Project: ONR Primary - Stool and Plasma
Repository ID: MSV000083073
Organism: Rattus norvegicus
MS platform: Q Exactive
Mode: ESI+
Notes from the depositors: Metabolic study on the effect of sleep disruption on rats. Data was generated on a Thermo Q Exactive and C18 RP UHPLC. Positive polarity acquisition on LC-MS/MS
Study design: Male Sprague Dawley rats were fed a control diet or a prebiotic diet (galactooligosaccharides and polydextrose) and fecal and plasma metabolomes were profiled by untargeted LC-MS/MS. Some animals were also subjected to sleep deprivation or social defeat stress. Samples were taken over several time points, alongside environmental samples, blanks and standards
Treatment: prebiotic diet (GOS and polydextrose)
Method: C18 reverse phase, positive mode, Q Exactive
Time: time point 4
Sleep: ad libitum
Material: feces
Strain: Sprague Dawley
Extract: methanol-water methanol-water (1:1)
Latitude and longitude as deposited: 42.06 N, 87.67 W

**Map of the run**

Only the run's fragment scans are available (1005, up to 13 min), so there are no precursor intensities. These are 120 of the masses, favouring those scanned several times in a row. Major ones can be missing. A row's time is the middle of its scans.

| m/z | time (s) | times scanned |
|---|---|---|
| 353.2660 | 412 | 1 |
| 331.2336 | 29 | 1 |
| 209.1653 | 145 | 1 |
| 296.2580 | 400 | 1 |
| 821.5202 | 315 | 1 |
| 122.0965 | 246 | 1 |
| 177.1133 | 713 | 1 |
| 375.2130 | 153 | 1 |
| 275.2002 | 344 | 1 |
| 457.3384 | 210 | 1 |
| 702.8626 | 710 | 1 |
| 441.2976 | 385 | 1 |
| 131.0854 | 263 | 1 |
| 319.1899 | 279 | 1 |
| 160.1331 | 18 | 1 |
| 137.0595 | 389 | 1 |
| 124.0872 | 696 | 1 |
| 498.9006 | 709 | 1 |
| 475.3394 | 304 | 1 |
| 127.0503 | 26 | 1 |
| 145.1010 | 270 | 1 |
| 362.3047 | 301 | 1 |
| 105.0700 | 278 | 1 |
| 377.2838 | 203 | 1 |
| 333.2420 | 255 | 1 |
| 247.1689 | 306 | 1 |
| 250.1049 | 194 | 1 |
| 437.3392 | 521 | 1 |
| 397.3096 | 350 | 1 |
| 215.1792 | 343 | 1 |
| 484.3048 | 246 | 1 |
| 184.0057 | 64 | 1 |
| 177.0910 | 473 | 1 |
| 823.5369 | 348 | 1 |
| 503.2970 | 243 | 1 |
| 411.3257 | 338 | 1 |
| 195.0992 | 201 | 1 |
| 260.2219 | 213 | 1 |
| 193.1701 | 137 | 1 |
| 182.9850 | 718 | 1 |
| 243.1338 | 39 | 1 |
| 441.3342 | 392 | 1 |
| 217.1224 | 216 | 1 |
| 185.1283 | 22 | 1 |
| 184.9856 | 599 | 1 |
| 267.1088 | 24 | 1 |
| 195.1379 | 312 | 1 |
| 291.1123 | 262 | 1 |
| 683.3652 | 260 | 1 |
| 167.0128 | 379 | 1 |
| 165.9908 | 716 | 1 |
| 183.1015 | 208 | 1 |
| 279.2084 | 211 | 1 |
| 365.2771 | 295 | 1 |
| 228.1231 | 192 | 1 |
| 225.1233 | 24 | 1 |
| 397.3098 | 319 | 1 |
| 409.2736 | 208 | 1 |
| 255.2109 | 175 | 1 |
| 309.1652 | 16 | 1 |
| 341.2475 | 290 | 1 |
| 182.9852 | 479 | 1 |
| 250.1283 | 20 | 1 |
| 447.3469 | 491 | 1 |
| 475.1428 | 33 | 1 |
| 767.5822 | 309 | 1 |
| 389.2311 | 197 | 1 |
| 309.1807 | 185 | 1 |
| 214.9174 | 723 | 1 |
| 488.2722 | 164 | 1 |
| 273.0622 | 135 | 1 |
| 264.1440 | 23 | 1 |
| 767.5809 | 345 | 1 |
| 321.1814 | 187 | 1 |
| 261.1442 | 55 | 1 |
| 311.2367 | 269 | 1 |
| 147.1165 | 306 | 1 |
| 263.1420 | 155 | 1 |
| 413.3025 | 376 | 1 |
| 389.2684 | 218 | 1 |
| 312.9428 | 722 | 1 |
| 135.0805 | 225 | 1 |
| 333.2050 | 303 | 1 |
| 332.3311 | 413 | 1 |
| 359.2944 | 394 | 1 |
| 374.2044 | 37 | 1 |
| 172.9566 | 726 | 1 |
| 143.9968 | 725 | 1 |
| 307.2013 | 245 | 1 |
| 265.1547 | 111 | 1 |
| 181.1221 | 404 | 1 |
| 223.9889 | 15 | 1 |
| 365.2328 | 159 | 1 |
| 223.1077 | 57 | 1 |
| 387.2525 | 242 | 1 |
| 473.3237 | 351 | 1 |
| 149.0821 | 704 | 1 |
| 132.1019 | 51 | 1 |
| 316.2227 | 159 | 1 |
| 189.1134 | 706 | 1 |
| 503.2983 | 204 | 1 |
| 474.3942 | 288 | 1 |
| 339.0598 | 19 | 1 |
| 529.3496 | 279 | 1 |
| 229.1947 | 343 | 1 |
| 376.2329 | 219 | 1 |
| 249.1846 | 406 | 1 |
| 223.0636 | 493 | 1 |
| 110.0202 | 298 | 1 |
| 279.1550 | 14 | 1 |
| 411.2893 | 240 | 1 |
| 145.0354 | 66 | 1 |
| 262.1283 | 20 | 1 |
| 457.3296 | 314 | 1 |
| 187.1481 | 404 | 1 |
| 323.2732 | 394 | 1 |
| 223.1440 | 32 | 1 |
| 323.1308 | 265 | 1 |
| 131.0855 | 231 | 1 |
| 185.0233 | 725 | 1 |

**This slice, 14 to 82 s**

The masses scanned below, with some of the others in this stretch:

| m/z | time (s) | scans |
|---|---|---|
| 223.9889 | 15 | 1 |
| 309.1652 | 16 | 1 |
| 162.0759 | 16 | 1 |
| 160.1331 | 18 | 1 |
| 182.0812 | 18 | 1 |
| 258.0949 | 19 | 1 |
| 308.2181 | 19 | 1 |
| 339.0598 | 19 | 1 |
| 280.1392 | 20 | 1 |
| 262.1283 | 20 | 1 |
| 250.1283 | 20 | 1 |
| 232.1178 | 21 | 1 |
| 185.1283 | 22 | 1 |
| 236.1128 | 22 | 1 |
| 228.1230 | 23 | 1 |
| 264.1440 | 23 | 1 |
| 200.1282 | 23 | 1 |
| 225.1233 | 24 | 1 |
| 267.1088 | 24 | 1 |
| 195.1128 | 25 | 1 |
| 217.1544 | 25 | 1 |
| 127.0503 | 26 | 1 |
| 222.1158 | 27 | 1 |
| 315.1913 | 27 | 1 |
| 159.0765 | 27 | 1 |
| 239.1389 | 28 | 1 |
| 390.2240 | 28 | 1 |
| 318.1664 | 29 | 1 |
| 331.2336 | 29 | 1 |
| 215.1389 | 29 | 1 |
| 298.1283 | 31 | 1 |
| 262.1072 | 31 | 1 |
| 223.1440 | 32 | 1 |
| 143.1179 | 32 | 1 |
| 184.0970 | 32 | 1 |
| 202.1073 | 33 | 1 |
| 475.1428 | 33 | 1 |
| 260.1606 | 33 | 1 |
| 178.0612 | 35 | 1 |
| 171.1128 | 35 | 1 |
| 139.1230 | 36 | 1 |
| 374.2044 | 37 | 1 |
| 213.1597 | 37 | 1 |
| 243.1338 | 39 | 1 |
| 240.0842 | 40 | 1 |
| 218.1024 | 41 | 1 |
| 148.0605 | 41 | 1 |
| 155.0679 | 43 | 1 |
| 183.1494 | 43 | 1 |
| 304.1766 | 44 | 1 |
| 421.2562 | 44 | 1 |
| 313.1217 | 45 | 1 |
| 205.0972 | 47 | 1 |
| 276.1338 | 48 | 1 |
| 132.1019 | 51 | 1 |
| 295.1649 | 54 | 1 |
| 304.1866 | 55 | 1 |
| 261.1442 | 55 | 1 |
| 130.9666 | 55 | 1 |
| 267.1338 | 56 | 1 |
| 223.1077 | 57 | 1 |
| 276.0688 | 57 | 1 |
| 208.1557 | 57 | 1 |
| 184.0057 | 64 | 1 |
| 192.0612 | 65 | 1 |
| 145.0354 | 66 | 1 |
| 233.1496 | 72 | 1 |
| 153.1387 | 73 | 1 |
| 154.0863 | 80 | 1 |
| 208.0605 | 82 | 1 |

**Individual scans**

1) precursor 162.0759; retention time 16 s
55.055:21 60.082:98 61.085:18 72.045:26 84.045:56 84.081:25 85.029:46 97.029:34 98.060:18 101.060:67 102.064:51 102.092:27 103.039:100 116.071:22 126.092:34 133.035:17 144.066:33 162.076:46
Ion formula C6H12NO4+; adduct and structure open. Confidence 1.00.
Assigned peaks: 55.055 C4H7+ | 60.082 C3H10N+ | 72.045 C3H6NO+ | 84.045 C4H6NO+ | 84.081 C5H10N+ | 85.029 C4H5O2+ | 97.029 C5H5O2+ | 98.060 C5H8NO+ | 101.060 C5H9O2+ | 103.039 C4H7O3+ | 116.071 C5H10NO2+ | 144.066 C6H10NO3+ | 162.076 C6H12NO4+ (precursor)
Candidates for C6H13NO5 [M+H-H2O]+, with the chance of each: Glucosamine, NC1C(O)OC(CO)C(O)C1O 0.11 | 2-amino-6-(hydroxymethyl)oxane-3,4,5-triol, NC1OC(CO)C(O)C(O)C1O 0.09 | 3-amino-3-deoxy-glucopyranose, NC1C(O)C(O)OC(CO)C1O 0.04 | something else 0.76

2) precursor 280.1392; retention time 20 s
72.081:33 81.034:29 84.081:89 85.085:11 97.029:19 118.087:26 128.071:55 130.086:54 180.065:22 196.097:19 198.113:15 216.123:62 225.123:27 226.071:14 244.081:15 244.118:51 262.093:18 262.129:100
Likely formula C11H21NO7 ([M+H]+, ion C11H22NO7+). Confidence 0.98.
Assigned peaks: 72.081 C4H10N+ | 81.034 C5H5O+ | 84.081 C5H10N+ | 97.029 C5H5O2+ | 118.087 C5H12NO2+ | 128.071 C6H10NO2+ | 130.086 C6H12NO2+ | 180.065 C9H10NO3+ | 196.097 C10H14NO3+ | 198.113 C10H16NO3+ | 216.123 C10H18NO4+ | 244.118 C11H18NO5+ | 262.129 C11H20NO6+
Candidates for C11H21NO7 [M+H]+, with the chance of each: CC(C)C(NCC(=O)C(O)C(O)C(O)CO)C(=O)O 0.14 | N-(1-Deoxy-1-fructosyl)valine, CC(C)C(NCC1(O)OC(CO)C(O)C1O)C(=O)O 0.11 | N-(1-deoxy-fructopyranos-1-yl)-valine betaine, CC(C)C(NCC1(O)OCC(O)C(O)C1O)C(=O)O 0.09 | something else 0.66

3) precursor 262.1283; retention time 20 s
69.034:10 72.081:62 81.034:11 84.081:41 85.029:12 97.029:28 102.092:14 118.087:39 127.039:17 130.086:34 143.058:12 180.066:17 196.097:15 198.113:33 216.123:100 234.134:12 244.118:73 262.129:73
Comes out with scan 2, and the two masses fit one molecule, C11H21NO7, as [M+H]+ there and [M+H-H2O]+ here. So this ion is probably C11H20NO6+.
Assigned peaks: 69.034 C4H5O+ | 72.081 C4H10N+ | 81.034 C5H5O+ | 84.081 C5H10N+ | 85.029 C4H5O2+ | 97.029 C5H5O2+ | 102.092 C5H12NO+ | 118.087 C5H12NO2+ | 127.039 C6H7O3+ | 130.086 C6H12NO2+ | 180.066 C9H10NO3+ | 196.097 C10H14NO3+ | 198.113 C10H16NO3+ | 216.123 C10H18NO4+ | 234.134 C10H20NO5+ | 244.118 C11H18NO5+ | 262.129 C11H20NO6+ (precursor)

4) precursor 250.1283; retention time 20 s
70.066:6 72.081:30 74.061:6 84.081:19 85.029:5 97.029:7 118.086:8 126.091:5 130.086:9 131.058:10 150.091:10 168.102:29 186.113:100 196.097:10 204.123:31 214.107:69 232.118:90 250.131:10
Likely formula C10H19NO6 ([M+H]+, ion C10H20NO6+). Confidence 0.99. Class: Carboxylic acids and derivatives.
Assigned peaks: 70.066 C4H8N+ | 72.081 C4H10N+ | 74.061 C3H8NO+ | 84.081 C5H10N+ | 85.029 C4H5O2+ | 97.029 C5H5O2+ | 118.086 C5H12NO2+ | 126.091 C7H12NO+ | 130.086 C6H12NO2+ | 150.091 C9H12NO+ | 168.102 C9H14NO2+ | 186.113 C9H16NO3+ | 196.097 C10H14NO3+ | 204.123 C9H18NO4+ | 214.107 C10H16NO4+ | 232.118 C10H18NO5+ | 250.131 C10H20NO6+ (precursor)
Candidates for C10H19NO6 [M+H]+, with the chance of each: CC(C)C(NCC1(O)OCC(O)C1O)C(=O)O (in silico) 0.14 | CC(C)C(NCC(=O)C(O)C(O)CO)C(=O)O 0.13 | O=C(O)CCCCNCC1(O)OCC(O)C1O 0.04 | something else 0.69

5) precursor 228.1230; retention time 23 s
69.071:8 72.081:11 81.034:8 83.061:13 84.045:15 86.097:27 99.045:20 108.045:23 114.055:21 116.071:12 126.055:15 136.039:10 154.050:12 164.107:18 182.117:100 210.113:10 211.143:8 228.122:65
Ion formula C11H18NO4+; adduct and structure open. Confidence 1.00. Class: Carboxylic acids and derivatives.
Assigned peaks: 69.071 C5H9+ | 72.081 C4H10N+ | 81.034 C5H5O+ | 84.045 C4H6NO+ | 86.097 C5H12N+ | 99.045 C5H7O2+ | 108.045 C6H6NO+ | 114.055 C5H8NO2+ | 116.071 C5H10NO2+ | 126.055 C6H8NO2+ | 154.050 C7H8NO3+ | 164.107 C10H14NO+ | 182.117 C10H16NO2+ | 210.113 C11H16NO3+ | 228.122 C11H18NO4+ (precursor)

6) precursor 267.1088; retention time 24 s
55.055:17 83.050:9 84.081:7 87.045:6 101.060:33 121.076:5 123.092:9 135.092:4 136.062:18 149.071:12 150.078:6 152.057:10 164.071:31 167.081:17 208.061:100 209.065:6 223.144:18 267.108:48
Ion C11H15N4O4+; neutral C11H14N4O4, RDBE 7; structure open.
Assigned peaks: 55.055 C4H7+ | 83.050 C5H7O+ | 84.081 C5H10N+ | 87.045 C4H7O2+ | 101.060 C5H9O2+ | 121.076 C7H9N2+ | 123.092 C7H11N2+ | 135.092 C8H11N2+ | 149.071 C8H9N2O+ | 164.071 C9H10NO2+ | 167.081 C8H11N2O2+ | 208.061 C10H10NO4+ | 267.108 C11H15N4O4+ (precursor)

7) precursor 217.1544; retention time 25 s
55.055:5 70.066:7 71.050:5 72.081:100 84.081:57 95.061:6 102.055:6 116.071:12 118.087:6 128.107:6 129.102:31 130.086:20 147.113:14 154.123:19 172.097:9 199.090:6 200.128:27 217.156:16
Likely formula C10H20N2O3 ([M+H]+, ion C10H21N2O3+). Confidence 0.96. Class: Carboxylic acids and derivatives.
Assigned peaks: 55.055 C4H7+ | 70.066 C4H8N+ | 71.050 C4H7O+ | 72.081 C4H10N+ | 84.081 C5H10N+ | 95.061 C5H7N2+ | 102.055 C4H8NO2+ | 116.071 C5H10NO2+ | 118.087 C5H12NO2+ | 128.107 C7H14NO+ | 129.102 C6H13N2O+ | 130.086 C6H12NO2+ | 147.113 C6H15N2O2+ | 154.123 C9H16NO+ | 172.097 C8H14NO3+ | 200.128 C10H18NO3+ | 217.156 C10H21N2O3+ (precursor)

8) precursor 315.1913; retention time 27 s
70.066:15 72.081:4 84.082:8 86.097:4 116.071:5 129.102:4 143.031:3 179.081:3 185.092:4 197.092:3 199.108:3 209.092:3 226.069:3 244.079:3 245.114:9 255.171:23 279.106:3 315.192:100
Best ion formula, uncertain: C15H27N2O5+. Another ion of the same compound would help confirm this. Confidence 0.62.
Assigned peaks: 70.066 C4H8N+ | 72.081 C4H10N+ | 84.082 C5H10N+ | 86.097 C5H12N+ | 116.071 C5H10NO2+ | 129.102 C6H13N2O+ | 185.092 C8H13N2O3+ | 197.092 C9H13N2O3+ | 199.108 C9H15N2O3+ | 245.114 C10H17N2O5+ | 255.171 C13H23N2O3+ | 315.192 C15H27N2O5+ (precursor)

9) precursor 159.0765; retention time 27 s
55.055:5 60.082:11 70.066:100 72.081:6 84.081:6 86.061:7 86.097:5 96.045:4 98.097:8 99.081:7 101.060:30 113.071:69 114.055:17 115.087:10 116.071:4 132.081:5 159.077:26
Ion formula C6H11N2O3+; adduct and structure open. Possibly formed in the source. Confidence 1.00.
Assigned peaks: 55.055 C4H7+ | 60.082 C3H10N+ | 70.066 C4H8N+ | 72.081 C4H10N+ | 84.081 C5H10N+ | 86.061 C4H8NO+ | 96.045 C5H6NO+ | 101.060 C5H9O2+ | 113.071 C5H9N2O+ | 114.055 C5H8NO2+ | 115.087 C5H11N2O+ | 116.071 C5H10NO2+ | 159.077 C6H11N2O3+ (precursor)

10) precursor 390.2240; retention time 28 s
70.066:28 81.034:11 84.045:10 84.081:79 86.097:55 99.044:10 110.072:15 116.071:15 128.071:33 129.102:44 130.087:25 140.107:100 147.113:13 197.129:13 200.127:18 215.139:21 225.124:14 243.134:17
Fragments with one fitting formula: 147.113 C6H15N2O2+, 140.107 C8H14NO+, 130.087 C6H12NO2+, 129.102 C6H13N2O+, 128.071 C6H10NO2+, 116.071 C5H10NO2+, 110.072 C5H8N3+, 99.044 C5H7O2+, 86.097 C5H12N+, 84.081 C5H10N+, 84.045 C4H6NO+, 81.034 C5H5O+, 70.066 C4H8N+. Candidate ion formulas, none certain: C17H32N3O7+, score 0.10.

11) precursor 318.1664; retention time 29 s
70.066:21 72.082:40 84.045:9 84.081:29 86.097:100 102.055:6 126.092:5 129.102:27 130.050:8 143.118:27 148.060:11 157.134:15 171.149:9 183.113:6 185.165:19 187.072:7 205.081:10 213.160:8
Likely formula C13H23N3O6 ([M+H]+, ion C13H24N3O6+). Confidence 0.98. Class: Polypeptides.
Assigned peaks: 70.066 C4H8N+ | 72.082 C4H10N+ | 84.045 C4H6NO+ | 84.081 C5H10N+ | 86.097 C5H12N+ | 102.055 C4H8NO2+ | 126.092 C7H12NO+ | 129.102 C6H13N2O+ | 130.050 C5H8NO3+ | 143.118 C7H15N2O+ | 148.060 C5H10NO4+ | 157.134 C8H17N2O+ | 183.113 C9H15N2O2+ | 185.165 C10H21N2O+ | 187.072 C7H11N2O4+ | 213.160 C11H21N2O2+

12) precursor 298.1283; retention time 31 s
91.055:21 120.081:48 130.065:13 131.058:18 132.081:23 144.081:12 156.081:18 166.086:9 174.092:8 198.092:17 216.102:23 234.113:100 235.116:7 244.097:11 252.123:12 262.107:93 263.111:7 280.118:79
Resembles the [M+H]+ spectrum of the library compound (O=CC(NC(Cc1ccccc1)C(=O)O)C(O)C(O)C(O)CO, m/z 328.1391); the precursor differs by -CH2O. (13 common, 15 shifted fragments) That gives C14H19NO6 ([M+H]+). The scaffold is a hypothesis.
Assigned peaks: 91.055 C7H7+ | 120.081 C8H10N+ | 130.065 C9H8N+ | 132.081 C9H10N+ | 144.081 C10H10N+ | 156.081 C11H10N+ | 166.086 C9H12NO2+ | 174.092 C11H12NO+ | 198.092 C13H12NO+ | 216.102 C13H14NO2+ | 234.113 C13H16NO3+ | 244.097 C14H14NO3+ | 252.123 C13H18NO4+ | 262.107 C14H16NO4+ | 280.118 C14H18NO5+

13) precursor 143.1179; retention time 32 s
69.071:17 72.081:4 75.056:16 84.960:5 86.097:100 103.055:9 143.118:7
Level 3: related to the [M+H]+ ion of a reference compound, CCCCNNC(C)=O, with +C (+12.0000 Da). (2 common, 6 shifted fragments) That gives C7H14N2O ([M+H]+). The formula is firmer than the structure.
Assigned peaks: 69.071 C5H9+ | 72.081 C4H10N+ | 75.056 C2H7N2O+ | 86.097 C5H12N+ | 143.118 C7H15N2O+ (precursor)

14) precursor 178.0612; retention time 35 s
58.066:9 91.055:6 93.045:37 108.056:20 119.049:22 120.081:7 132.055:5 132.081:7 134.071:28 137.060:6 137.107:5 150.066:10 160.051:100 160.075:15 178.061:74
Ion formula C8H8N3O2+; adduct and structure open. Confidence 0.99.
Assigned peaks: 91.055 C7H7+ | 93.045 C5H5N2+ | 108.056 C5H6N3+ | 132.055 C7H6N3+ | 134.071 C7H8N3+ | 150.066 C7H8N3O+ | 160.051 C8H6N3O+ | 178.061 C8H8N3O2+ (precursor)

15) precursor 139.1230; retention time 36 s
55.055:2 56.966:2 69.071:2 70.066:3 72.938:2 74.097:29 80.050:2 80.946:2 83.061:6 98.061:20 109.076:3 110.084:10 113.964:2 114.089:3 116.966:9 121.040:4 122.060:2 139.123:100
Best ion formula, uncertain: C8H15N2+. Confidence 0.89.
Assigned peaks: 55.055 C4H7+ | 69.071 C5H9+ | 70.066 C4H8N+ | 74.097 C4H12N+ | 80.050 C5H6N+ | 83.061 C4H7N2+ | 109.076 C6H9N2+ | 139.123 C8H15N2+ (precursor)

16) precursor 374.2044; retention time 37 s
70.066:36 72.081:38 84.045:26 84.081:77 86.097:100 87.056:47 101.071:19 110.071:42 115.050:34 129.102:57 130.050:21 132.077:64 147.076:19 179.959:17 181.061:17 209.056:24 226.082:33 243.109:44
Likely formula C15H27N5O6 ([M+H]+, ion C15H28N5O6+). Confidence 0.94.
Assigned peaks: 70.066 C4H8N+ | 72.081 C4H10N+ | 84.045 C4H6NO+ | 84.081 C5H10N+ | 86.097 C5H12N+ | 87.056 C3H7N2O+ | 101.071 C4H9N2O+ | 110.071 C5H8N3+ | 115.050 C4H7N2O2+ | 129.102 C6H13N2O+ | 130.050 C5H8NO3+ | 132.077 C4H10N3O2+ | 147.076 C5H11N2O3+ | 181.061 C8H9N2O3+ | 226.082 C9H12N3O4+ | 243.109 C9H15N4O4+
Candidates for C15H27N5O6 [M+H]+, with the chance of each: Asn-Gln-Ile, CCC(C)C(NC(=O)C(CCC(N)=O)NC(=O)C(N)CC(N)=O)C(=O)O 0.08 | Asn-Gln-Leu, CC(C)CC(NC(=O)C(CCC(N)=O)NC(=O)C(N)CC(N)=O)C(=O)O 0.07 | something else 0.85

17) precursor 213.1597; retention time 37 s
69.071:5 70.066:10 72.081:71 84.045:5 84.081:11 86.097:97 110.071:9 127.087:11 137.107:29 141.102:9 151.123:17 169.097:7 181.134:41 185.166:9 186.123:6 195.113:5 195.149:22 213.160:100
Ion formula C11H21N2O2+; adduct and structure open. Confidence 1.00.
Assigned peaks: 69.071 C5H9+ | 70.066 C4H8N+ | 72.081 C4H10N+ | 84.045 C4H6NO+ | 84.081 C5H10N+ | 86.097 C5H12N+ | 127.087 C6H11N2O+ | 137.107 C8H13N2+ | 141.102 C7H13N2O+ | 151.123 C9H15N2+ | 169.097 C8H13N2O2+ | 181.134 C10H17N2O+ | 185.166 C10H21N2O+ | 195.149 C11H19N2O+ | 213.160 C11H21N2O2+ (precursor)

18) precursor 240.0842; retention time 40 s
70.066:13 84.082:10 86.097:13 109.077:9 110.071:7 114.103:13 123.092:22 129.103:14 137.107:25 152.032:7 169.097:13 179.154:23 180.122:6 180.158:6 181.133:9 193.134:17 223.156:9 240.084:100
Ion formula C9H15NNaO5+; adduct and structure open. Another ion of the same compound would help confirm this.

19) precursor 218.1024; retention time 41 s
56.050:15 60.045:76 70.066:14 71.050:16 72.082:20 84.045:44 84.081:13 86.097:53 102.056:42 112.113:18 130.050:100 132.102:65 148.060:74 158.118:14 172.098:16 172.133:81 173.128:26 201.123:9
[M+H]+ of C9H15NO5; a weak lead is 2-(butanoylamino)pentanedioic acid, CCCC(=O)NC(CCC(=O)O)C(=O)O or something close to it. Confidence 0.56.
Assigned peaks: 56.050 C3H6N+ | 60.045 C2H6NO+ | 70.066 C4H8N+ | 71.050 C4H7O+ | 72.082 C4H10N+ | 84.045 C4H6NO+ | 84.081 C5H10N+ | 86.097 C5H12N+ | 102.056 C4H8NO2+ | 112.113 C7H14N+ | 130.050 C5H8NO3+ | 132.102 C6H14NO2+ | 148.060 C5H10NO4+ | 172.098 C8H14NO3+
Candidates for C9H15NO5 [M+H]+, with the chance of each: 2-(butanoylamino)pentanedioic acid, CCCC(=O)NC(CCC(=O)O)C(=O)O 0.34 | something else 0.66

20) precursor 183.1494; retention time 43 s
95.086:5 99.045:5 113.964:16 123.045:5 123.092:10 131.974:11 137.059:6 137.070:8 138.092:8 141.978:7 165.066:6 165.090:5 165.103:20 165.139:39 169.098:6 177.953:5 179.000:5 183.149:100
Best ion formula, uncertain: C10H19N2O+.

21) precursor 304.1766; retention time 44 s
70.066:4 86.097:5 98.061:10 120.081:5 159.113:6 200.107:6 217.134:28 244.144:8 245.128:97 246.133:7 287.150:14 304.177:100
Ion formula C15H22N5O2+; adduct and structure open. Confidence 1.00.
Assigned peaks: 70.066 C4H8N+ | 86.097 C5H12N+ | 98.061 C5H8NO+ | 120.081 C8H10N+ | 159.113 C7H15N2O2+ | 200.107 C13H14NO+ | 217.134 C13H17N2O+ | 245.128 C14H17N2O2+ | 287.150 C15H19N4O2+ | 304.177 C15H22N5O2+ (precursor)

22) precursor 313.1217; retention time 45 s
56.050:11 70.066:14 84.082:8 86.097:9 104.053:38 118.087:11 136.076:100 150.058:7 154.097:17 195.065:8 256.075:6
Likely formula C14H20N2O4S ([M+H]+, ion C14H21N2O4S+). Confidence 0.99.
Assigned peaks: 56.050 C3H6N+ | 70.066 C4H8N+ | 84.082 C5H10N+ | 86.097 C5H12N+ | 104.053 C4H10NS+ | 118.087 C5H12NO2+ | 136.076 C8H10NO+ | 150.058 C5H12NO2S+ | 195.065 C10H11O4+
Candidates for C14H20N2O4S [M+H]+, with the chance of each: Tyr-Met, CSCCC(NC(=O)C(N)Cc1ccc(O)cc1)C(=O)O 0.09 | Methionyl-tyrosine, CSCCC(N)C(=O)NC(Cc1ccc(O)cc1)C(=O)O 0.09 | something else 0.82

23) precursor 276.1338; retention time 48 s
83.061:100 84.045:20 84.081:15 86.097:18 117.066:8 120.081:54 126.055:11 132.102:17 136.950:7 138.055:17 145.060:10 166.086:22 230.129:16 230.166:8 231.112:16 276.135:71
[M+H-H2O]+ of C14H19N3O4; a weak lead is Gln-Phe, NC(=O)CCC(N)C(=O)NC(Cc1ccccc1)C(=O)O or something close to it. Confidence 0.53.
Assigned peaks: 83.061 C4H7N2+ | 84.045 C4H6NO+ | 84.081 C5H10N+ | 86.097 C5H12N+ | 117.066 C4H9N2O2+ | 120.081 C8H10N+ | 126.055 C6H8NO2+ | 132.102 C6H14NO2+ | 138.055 C7H8NO2+ | 145.060 C5H9N2O3+ | 166.086 C9H12NO2+ | 230.129 C13H16N3O+ | 276.135 C14H18N3O3+ (precursor)

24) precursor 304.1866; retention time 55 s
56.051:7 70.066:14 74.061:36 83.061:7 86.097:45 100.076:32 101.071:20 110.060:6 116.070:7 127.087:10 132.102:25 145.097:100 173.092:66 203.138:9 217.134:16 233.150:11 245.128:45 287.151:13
Likely formula C13H25N3O5 ([M+H]+, ion C13H26N3O5+). Confidence 0.97.
Assigned peaks: 70.066 C4H8N+ | 74.061 C3H8NO+ | 83.061 C4H7N2+ | 86.097 C5H12N+ | 100.076 C5H10NO+ | 101.071 C4H9N2O+ | 110.060 C6H8NO+ | 116.070 C5H10NO2+ | 127.087 C6H11N2O+ | 132.102 C6H14NO2+ | 145.097 C6H13N2O2+ | 173.092 C7H13N2O3+ | 233.150 C10H21N2O4+
Candidates for C13H25N3O5 [M+H]+, with the chance of each: Ala-Thr-Leu, CC(C)CC(NC(=O)C(NC(=O)C(C)N)C(C)O)C(=O)O 0.10 | Thr-Ala-Leu, CC(C)CC(NC(=O)C(C)NC(=O)C(N)C(C)O)C(=O)O 0.06 | Ala-Thr-Ile, CCC(C)C(NC(=O)C(NC(=O)C(C)N)C(C)O)C(=O)O 0.04 | something else 0.80

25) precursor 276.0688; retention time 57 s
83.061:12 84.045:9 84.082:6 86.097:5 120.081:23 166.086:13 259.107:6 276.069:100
Fragments with one fitting formula: 120.081 C8H10N+, 84.045 C4H6NO+.

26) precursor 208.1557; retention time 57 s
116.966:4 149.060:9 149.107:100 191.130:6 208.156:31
Likely formula C10H17N5 ([M+H]+, ion C10H18N5+). Confidence 0.83.
Assigned peaks: 149.107 C9H13N2+ | 191.130 C10H15N4+ | 208.156 C10H18N5+ (precursor)
Candidates for C10H17N5 [M+H]+, with the chance of each: 2-[4-(pyridin-2-ylamino)butyl]guanidine, NC(N)=NCCCCNc1ccccn1 0.16 | Cc1cc(N)nc(CCCN=C(N)N)c1 (in silico) 0.03 | something else 0.81

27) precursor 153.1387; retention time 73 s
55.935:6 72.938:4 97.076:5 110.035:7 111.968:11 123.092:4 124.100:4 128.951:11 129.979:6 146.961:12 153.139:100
Best ion formula, uncertain: C9H17N2+. Another ion of the same compound would help confirm this.

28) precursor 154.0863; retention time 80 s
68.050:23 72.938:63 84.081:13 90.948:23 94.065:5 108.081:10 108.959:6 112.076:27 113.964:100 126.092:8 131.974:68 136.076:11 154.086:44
Best ion formula, uncertain: C8H12NO2+. Another ion of the same compound would help confirm this. Some main peaks are unassigned, so the spectrum may be mixed.

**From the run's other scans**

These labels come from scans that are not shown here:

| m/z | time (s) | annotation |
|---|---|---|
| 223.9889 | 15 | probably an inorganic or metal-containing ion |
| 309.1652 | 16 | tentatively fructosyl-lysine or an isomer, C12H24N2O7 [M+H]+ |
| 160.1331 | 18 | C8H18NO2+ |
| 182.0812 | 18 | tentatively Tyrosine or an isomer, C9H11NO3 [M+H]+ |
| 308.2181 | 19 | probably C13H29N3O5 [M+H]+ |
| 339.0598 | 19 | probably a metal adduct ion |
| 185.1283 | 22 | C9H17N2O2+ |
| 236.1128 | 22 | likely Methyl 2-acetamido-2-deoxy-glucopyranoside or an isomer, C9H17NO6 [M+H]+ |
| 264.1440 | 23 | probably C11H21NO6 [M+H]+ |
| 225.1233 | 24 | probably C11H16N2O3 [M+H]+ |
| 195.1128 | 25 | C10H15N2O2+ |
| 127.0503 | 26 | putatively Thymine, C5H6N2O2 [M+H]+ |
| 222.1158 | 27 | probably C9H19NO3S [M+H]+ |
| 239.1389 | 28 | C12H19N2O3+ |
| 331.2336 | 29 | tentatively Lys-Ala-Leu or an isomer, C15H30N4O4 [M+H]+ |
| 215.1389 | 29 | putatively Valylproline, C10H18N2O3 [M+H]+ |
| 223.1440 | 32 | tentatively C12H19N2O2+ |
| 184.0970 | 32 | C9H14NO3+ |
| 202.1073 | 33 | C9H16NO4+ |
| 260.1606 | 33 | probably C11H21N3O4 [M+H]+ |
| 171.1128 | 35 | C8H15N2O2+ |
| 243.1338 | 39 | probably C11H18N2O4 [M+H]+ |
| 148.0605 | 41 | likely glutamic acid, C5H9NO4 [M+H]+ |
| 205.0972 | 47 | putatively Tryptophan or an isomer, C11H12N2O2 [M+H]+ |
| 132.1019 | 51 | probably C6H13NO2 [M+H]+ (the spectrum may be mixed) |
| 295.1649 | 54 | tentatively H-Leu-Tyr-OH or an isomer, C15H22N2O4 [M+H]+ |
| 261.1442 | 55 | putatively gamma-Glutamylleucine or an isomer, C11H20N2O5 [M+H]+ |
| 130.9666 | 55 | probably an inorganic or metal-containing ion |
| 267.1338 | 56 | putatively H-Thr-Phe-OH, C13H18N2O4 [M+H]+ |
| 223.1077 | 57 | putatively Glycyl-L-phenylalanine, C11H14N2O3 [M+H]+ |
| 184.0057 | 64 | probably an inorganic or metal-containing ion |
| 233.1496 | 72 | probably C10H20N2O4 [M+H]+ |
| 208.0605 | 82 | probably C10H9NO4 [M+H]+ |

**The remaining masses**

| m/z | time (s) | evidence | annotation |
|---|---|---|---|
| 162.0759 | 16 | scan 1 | C6H12NO4+ |
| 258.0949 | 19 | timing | probably [M+Na]+ of the molecule that gives 236.1128 (likely Methyl 2-acetamido-2-deoxy-glucopyranoside or an isomer) |
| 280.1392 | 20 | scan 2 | probably C11H21NO7 [M+H]+ |
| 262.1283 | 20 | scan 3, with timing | probably [M+H-H2O]+ of the molecule that gives 280.1392 (C11H21NO7) |
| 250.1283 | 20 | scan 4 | probably C10H19NO6 [M+H]+ |
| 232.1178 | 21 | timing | probably [M+H-H2O]+ of the molecule that gives 250.1283 (C10H19NO6) |
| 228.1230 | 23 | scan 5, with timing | probably [M+H-2H2O]+ of the molecule that gives 264.1440 (C11H21NO6) |
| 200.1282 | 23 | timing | probably [M+H-NH3]+ of the molecule that gives 217.1544 (C10H20N2O3) |
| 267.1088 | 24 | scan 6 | C11H15N4O4+ |
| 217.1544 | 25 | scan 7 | probably C10H20N2O3 [M+H]+ |
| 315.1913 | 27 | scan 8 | tentatively C15H27N2O5+ |
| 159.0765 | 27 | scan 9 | C6H11N2O3+ |
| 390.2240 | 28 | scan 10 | unlabelled |
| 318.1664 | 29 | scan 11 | probably C13H23N3O6 [M+H]+ |
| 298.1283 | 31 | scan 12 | probably C14H19NO6 [M+H]+ |
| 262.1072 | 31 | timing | probably [M+H-2H2O]+ of the molecule that gives 298.1283 (C14H19NO6) |
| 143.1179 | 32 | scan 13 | probably C7H14N2O [M+H]+ |
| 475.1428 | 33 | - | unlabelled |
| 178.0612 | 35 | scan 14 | C8H8N3O2+ |
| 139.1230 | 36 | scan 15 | tentatively C8H15N2+ |
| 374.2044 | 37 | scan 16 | probably C15H27N5O6 [M+H]+ |
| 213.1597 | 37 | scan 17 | C11H21N2O2+ |
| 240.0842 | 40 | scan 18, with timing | probably [M+Na]+ of the molecule that gives 218.1024 (tentatively 2-(butanoylamino)pentanedioic acid or an isomer) |
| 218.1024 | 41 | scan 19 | tentatively 2-(butanoylamino)pentanedioic acid or an isomer, C9H15NO5 [M+H]+ |
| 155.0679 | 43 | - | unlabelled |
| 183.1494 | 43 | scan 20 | tentatively C10H19N2O+ |
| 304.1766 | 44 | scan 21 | C15H22N5O2+ |
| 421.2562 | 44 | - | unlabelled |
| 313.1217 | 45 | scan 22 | probably C14H20N2O4S [M+H]+ |
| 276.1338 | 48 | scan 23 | tentatively Gln-Phe or an isomer, C14H19N3O4 [M+H-H2O]+ |
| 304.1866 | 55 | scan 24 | probably C13H25N3O5 [M+H]+ |
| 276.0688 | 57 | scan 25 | unlabelled |
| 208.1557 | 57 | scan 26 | probably C10H17N5 [M+H]+ |
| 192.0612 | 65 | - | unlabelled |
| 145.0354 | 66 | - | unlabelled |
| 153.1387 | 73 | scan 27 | tentatively C9H17N2+ |
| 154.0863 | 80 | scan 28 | tentatively C8H12NO2+ (the spectrum may be mixed) |

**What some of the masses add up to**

- At 20 s, 2 masses probably come from one molecule, C11H21NO7: 280.1392 [M+H]+ and 262.1283 [M+H-H2O]+.
- At 20 s, 2 masses probably come from one molecule, C10H19NO6: 250.1283 [M+H]+ and 232.1178 [M+H-H2O]+.
- At 22 s, 2 masses probably come from one molecule, likely Methyl 2-acetamido-2-deoxy-glucopyranoside or an isomer (C9H17NO6): 236.1128 [M+H]+ and 258.0949 [M+Na]+.
- At 23 s, 2 masses probably come from one molecule, C11H21NO6: 264.1440 [M+H]+ and 228.1230 [M+H-2H2O]+.
- At 25 s, 2 masses probably come from one molecule, C10H20N2O3: 217.1544 [M+H]+ and 200.1282 [M+H-NH3]+.
- At 31 s, 2 masses probably come from one molecule, C14H19NO6: 298.1283 [M+H]+ and 262.1072 [M+H-2H2O]+.
- At 41 s, 2 masses probably come from one molecule, tentatively 2-(butanoylamino)pentanedioic acid or an isomer (C9H15NO5): 218.1024 [M+H]+ and 240.0842 [M+Na]+.